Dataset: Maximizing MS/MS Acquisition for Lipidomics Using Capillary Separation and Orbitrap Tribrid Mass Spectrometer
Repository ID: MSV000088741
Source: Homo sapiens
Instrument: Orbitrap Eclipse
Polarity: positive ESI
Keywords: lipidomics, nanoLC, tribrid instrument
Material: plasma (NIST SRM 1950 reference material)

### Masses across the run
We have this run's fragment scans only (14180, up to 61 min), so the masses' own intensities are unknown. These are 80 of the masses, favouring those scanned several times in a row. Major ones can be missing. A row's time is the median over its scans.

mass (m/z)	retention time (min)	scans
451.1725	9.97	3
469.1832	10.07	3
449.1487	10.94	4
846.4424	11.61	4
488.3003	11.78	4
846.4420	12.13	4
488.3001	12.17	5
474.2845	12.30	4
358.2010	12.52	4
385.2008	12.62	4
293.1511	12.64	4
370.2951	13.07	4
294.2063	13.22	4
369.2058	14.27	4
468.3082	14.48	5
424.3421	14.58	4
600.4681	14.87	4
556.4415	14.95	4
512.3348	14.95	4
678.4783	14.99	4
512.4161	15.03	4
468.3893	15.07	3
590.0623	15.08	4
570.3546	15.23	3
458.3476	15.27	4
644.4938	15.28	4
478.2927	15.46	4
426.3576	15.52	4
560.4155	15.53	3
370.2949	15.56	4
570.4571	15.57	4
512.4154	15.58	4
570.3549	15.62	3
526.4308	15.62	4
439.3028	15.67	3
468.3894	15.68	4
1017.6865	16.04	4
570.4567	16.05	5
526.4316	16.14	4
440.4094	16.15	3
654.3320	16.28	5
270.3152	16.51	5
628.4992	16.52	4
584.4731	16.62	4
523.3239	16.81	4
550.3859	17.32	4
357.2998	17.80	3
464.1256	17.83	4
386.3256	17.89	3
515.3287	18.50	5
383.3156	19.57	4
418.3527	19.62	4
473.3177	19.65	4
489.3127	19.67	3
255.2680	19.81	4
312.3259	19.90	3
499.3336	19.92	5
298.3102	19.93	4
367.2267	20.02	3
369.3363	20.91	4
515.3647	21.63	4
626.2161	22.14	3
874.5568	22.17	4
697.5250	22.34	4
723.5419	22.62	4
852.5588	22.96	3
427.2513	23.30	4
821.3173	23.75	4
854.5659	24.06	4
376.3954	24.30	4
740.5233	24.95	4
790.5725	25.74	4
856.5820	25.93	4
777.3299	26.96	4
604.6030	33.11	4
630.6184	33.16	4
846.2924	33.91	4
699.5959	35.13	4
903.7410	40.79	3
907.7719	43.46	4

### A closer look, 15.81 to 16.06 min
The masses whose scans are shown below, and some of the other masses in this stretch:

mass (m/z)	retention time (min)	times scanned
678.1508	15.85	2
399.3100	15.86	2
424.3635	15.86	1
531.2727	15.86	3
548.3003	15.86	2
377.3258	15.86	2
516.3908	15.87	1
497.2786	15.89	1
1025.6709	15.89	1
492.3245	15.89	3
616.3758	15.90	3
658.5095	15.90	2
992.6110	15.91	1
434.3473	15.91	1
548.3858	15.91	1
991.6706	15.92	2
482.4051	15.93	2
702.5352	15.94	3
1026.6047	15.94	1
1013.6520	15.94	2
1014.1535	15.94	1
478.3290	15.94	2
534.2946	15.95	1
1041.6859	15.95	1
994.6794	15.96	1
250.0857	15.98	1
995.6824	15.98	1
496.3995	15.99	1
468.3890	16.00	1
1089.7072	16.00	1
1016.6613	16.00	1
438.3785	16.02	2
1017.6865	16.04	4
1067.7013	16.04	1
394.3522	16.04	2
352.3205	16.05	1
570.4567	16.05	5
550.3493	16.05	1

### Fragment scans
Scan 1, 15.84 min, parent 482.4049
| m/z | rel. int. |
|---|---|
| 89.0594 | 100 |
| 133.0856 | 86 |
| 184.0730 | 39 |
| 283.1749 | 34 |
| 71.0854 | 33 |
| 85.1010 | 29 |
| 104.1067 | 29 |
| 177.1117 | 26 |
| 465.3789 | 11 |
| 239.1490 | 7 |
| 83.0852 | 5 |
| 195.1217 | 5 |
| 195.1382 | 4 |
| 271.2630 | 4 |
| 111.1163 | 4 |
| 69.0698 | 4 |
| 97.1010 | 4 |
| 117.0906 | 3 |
Fragments with one fitting formula: 133.0856 C6H13O3+, 104.1067 C5H14NO+, 89.0594 C4H9O2+, 85.1010 C6H13+, 71.0854 C5H11+. Commonly read as 133.0856 (polyethylene glycol unit), 104.1067 (choline), 89.0594 (polyethylene glycol unit), though other structures fit.

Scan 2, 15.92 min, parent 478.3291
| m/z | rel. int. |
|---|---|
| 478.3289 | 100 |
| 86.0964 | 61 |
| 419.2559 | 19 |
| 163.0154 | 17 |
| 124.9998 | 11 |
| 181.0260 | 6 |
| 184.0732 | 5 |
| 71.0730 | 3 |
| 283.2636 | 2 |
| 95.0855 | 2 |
Likely the lipid LPC 16:0 (C24H50NO7P, [M+H-H2O]+). (p = 0.82).
Assigned peaks:
  m/z 478.3289 C24H49NO6P+ (precursor)
  m/z 419.2559 C21H40O6P+ (loss of C3H9N)
  m/z 184.0732 C5H15NO4P+
  m/z 181.0260 C5H10O5P+
  m/z 163.0154 C5H8O4P+
  m/z 124.9998 C2H6O4P+
  m/z 86.0964 C5H12N+

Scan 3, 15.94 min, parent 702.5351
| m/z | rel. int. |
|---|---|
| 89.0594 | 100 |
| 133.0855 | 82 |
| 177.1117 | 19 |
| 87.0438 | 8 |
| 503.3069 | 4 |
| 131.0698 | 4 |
Tentative composition C35H76NO12+. (p = 0.58).
Ranked candidates for C35H72O12 [M+NH4]+:
  CCCCCCCCCCCCCOCCOCCOCCOCCOCCOCCOCCOCCOCCOCCOCCO 0.41
  not listed 0.59
Assigned peaks:
  m/z 177.1117 C8H17O4+
  m/z 133.0855 C6H13O3+
  m/z 89.0594 C4H9O2+
  m/z 87.0438 C4H7O2+

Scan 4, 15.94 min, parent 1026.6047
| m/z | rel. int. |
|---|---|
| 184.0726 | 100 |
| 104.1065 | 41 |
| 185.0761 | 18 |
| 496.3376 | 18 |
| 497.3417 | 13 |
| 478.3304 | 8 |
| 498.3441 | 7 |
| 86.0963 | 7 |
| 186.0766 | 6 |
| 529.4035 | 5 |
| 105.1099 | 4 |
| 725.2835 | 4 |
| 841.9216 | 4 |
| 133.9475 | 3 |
Fragments with one fitting formula: 104.1065 C5H14NO+, 86.0963 C5H12N+. Commonly read as 104.1065 (choline), though other structures fit.

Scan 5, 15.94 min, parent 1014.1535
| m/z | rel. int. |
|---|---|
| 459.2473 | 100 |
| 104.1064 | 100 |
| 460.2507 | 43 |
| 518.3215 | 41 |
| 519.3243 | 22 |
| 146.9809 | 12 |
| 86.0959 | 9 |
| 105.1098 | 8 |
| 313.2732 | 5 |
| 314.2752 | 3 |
Fragments with one fitting formula: 104.1064 C5H14NO+, 86.0959 C5H12N+. Commonly read as 104.1064 (choline), though other structures fit.

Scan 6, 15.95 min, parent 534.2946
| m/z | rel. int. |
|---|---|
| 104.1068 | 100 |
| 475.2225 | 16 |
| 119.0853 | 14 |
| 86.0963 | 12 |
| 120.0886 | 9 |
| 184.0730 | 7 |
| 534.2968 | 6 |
Likely the lipid LPC 16:0 (C24H50NO7P, [M+K]+). (p = 0.81).
Assigned peaks:
  m/z 534.2968 C24H50KNO7P+ (precursor)
  m/z 475.2225 C21H41KO7P+ (loss of C3H9N)
  m/z 119.0853 C9H11+
  m/z 104.1068 C5H14NO+
  m/z 86.0963 C5H12N+

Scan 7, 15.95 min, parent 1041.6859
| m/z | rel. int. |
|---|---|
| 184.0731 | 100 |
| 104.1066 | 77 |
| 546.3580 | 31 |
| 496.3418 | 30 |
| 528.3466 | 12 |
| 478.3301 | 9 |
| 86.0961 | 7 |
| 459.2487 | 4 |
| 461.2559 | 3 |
Fragments with one fitting formula: 104.1066 C5H14NO+, 86.0961 C5H12N+. Commonly read as 104.1066 (choline), though other structures fit.

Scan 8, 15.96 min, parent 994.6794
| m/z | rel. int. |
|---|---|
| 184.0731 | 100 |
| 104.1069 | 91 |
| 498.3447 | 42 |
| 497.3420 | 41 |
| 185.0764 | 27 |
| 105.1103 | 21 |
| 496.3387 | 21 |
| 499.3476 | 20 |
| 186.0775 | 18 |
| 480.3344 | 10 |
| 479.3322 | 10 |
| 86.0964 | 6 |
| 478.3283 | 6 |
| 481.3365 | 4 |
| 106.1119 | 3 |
Fragments with one fitting formula: 104.1069 C5H14NO+, 86.0964 C5H12N+. Commonly read as 104.1069 (choline), though other structures fit.

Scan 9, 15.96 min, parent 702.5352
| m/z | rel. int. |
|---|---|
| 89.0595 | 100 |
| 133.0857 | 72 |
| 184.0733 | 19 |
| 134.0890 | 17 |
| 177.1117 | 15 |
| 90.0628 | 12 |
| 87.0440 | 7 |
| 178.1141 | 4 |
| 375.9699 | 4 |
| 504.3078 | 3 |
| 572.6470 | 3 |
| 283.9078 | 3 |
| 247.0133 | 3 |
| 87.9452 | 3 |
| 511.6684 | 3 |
Likely formula C35H72O12 ([M+NH4]+, ion C35H76NO12+). (p = 0.82). Likely class: Organooxygen compounds.
Ranked candidates for C35H72O12 [M+NH4]+:
  CCCCCCCCCCCCCOCCOCCOCCOCCOCCOCCOCCOCCOCCOCCOCCO 0.46
  CC(C)CCCCCCCCCCOCCOCCOCCOCCOCCOCCOCCOCCOCCOCCOCCO 0.04
  not listed 0.50
Assigned peaks:
  m/z 177.1117 C8H17O4+
  m/z 133.0857 C6H13O3+
  m/z 89.0595 C4H9O2+
  m/z 87.0440 C4H7O2+

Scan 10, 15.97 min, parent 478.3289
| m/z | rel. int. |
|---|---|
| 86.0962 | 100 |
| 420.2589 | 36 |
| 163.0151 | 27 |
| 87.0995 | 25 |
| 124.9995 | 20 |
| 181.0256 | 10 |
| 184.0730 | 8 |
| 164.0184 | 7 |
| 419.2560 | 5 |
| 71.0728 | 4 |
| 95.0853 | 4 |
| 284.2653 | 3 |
Likely the lipid LPC 16:0 (C24H50NO7P, [M+H-H2O]+). (p = 0.79).
Assigned peaks:
  m/z 419.2560 C21H40O6P+ (loss of C3H9N)
  m/z 184.0730 C5H15NO4P+
  m/z 181.0256 C5H10O5P+
  m/z 163.0151 C5H8O4P+
  m/z 124.9995 C2H6O4P+
  m/z 86.0962 C5H12N+

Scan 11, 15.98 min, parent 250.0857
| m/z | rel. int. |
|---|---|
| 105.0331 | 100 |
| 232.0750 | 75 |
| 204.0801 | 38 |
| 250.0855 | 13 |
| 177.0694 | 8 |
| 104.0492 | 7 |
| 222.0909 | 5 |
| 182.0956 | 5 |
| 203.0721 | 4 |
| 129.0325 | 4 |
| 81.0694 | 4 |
Tentatively 2-Cyano-3,3-diphenylacrylic acid, N#CC(C(=O)O)=C(c1ccccc1)c1ccccc1 (C16H11NO2, [M+H]+). (p = 0.67).
Ranked candidates for C16H11NO2 [M+H]+:
  2-Cyano-3,3-diphenylacrylic acid, N#CC(C(=O)O)=C(c1ccccc1)c1ccccc1 0.67
  not listed 0.33
Assigned peaks:
  m/z 250.0855 C16H12NO2+ (precursor)
  m/z 232.0750 C16H10NO+ (loss of H2O)
  m/z 222.0909 C15H12NO+ (loss of CO)
  m/z 204.0801 C15H10N+ (loss of CH2O2)
  m/z 177.0694 C14H9+ (loss of C2H3NO2)
  m/z 105.0331 C7H5O+
  m/z 104.0492 C7H6N+

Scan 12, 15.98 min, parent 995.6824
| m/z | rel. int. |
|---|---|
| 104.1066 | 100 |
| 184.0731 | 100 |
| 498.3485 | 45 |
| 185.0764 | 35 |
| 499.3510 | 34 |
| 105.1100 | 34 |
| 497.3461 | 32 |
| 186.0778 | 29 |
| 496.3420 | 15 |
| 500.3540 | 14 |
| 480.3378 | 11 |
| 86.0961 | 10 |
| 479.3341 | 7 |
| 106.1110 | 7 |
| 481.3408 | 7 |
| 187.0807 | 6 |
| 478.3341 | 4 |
Fragments with one fitting formula: 104.1066 C5H14NO+, 86.0961 C5H12N+. Commonly read as 104.1066 (choline), though other structures fit.

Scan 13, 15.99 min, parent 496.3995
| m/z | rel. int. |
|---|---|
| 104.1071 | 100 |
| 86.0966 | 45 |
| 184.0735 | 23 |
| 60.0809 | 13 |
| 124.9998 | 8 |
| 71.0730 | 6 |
Fragments with one fitting formula: 104.1071 C5H14NO+, 86.0966 C5H12N+, 60.0809 C3H10N+. Commonly read as 104.1071 (choline), though other structures fit.

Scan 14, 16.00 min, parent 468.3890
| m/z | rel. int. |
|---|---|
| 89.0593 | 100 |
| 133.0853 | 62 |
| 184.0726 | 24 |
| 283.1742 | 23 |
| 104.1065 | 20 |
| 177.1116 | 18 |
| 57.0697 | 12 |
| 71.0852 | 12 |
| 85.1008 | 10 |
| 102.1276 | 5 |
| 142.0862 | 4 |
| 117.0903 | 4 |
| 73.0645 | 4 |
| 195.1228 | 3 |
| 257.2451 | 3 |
Likely formula C24H50O7 ([M+NH4]+, ion C24H54NO7+). (p = 0.80).
Ranked candidates for C24H50O7 [M+NH4]+:
  Hexaethylene glycol monododecyl ether, CCCCCCCCCCCCOCCOCCOCCOCCOCCOCCO 0.38
  CCCCCCCCCCC(C)OCCOCCOCCOCCOCCOCCO (in silico) 0.05
  not listed 0.57
Assigned peaks:
  m/z 283.1742 C12H27O7+
  m/z 85.1008 C6H13+
  m/z 71.0852 C5H11+
  m/z 57.0697 C4H9+

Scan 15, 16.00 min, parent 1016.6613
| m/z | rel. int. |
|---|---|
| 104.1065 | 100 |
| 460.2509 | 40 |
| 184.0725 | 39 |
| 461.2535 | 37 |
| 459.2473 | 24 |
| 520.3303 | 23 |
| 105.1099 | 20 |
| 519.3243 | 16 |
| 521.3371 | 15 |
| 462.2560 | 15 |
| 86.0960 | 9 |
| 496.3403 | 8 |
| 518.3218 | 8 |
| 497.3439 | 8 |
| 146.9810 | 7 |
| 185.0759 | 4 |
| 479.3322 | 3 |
Fragments with one fitting formula: 104.1065 C5H14NO+, 86.0960 C5H12N+. Commonly read as 104.1065 (choline), though other structures fit.

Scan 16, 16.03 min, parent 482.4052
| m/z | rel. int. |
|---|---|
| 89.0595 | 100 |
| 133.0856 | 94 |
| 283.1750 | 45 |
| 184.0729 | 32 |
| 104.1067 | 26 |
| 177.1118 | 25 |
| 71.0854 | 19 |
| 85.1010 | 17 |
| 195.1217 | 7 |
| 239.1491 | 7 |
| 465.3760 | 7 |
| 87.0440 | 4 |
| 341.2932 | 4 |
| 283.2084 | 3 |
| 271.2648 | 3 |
Fragments with one fitting formula: 133.0856 C6H13O3+, 104.1067 C5H14NO+, 89.0595 C4H9O2+, 85.1010 C6H13+, 71.0854 C5H11+. Commonly read as 133.0856 (polyethylene glycol unit), 104.1067 (choline), 89.0595 (polyethylene glycol unit), though other structures fit.

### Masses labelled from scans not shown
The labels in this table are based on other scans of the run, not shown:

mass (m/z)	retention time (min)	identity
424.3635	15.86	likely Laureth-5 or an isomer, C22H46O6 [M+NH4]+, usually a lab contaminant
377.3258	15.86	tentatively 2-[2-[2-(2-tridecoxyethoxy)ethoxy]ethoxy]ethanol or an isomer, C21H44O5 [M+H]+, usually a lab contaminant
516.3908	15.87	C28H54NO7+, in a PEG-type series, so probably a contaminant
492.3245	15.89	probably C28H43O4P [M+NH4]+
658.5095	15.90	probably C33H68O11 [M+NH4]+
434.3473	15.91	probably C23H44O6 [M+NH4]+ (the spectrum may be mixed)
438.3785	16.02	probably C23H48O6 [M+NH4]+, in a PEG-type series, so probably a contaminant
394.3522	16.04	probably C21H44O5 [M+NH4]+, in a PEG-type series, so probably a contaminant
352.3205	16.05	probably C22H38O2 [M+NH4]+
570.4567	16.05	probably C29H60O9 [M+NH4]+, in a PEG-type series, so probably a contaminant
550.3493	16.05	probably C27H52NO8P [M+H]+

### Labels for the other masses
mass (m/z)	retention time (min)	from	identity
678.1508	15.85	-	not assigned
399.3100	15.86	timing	probably [M+H-H2O]+ of the molecule that gives 434.3473 (C23H44O6)
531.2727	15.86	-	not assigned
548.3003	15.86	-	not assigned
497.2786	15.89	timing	probably [M+Na]+ of the molecule that gives 492.3245 (C28H43O4P)
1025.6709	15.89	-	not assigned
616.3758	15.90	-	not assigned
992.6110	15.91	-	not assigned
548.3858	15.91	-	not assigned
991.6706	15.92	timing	probably [2M+H]+ of the molecule that gives 534.2946 (likely LPC 16:0)
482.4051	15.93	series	probably a PEG-type polymer or detergent, one of a series with steps of C2H4O
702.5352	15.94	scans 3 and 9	probably C35H72O12 [M+NH4]+
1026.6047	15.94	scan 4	not assigned
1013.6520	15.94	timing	probably [2M+Na]+ of the molecule that gives 534.2946 (likely LPC 16:0)
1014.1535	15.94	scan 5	not assigned
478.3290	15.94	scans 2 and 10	likely LPC 16:0, C24H50NO7P [M+H-H2O]+
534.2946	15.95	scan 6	likely LPC 16:0, C24H50NO7P [M+K]+
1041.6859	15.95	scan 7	not assigned
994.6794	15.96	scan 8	not assigned
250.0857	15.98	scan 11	tentatively 2-Cyano-3,3-diphenylacrylic acid, C16H11NO2 [M+H]+
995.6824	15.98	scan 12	not assigned
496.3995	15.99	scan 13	not assigned
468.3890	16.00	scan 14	probably C24H50O7 [M+NH4]+
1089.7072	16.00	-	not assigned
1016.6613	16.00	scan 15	not assigned
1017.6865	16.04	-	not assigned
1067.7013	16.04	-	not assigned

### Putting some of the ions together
- At 15.89 min, 2 masses probably come from one molecule, C28H43O4P: 492.3245 [M+NH4]+ and 497.2786 [M+Na]+.
- At 15.91 min, 2 masses probably come from one molecule, C23H44O6: 434.3473 [M+NH4]+ and 399.3100 [M+H-H2O]+.
- At 15.95 min, 3 masses probably come from one molecule, likely LPC 16:0 (C24H50NO7P): 534.2946 [M+K]+, 991.6706 [2M+H]+ and 1013.6520 [2M+Na]+.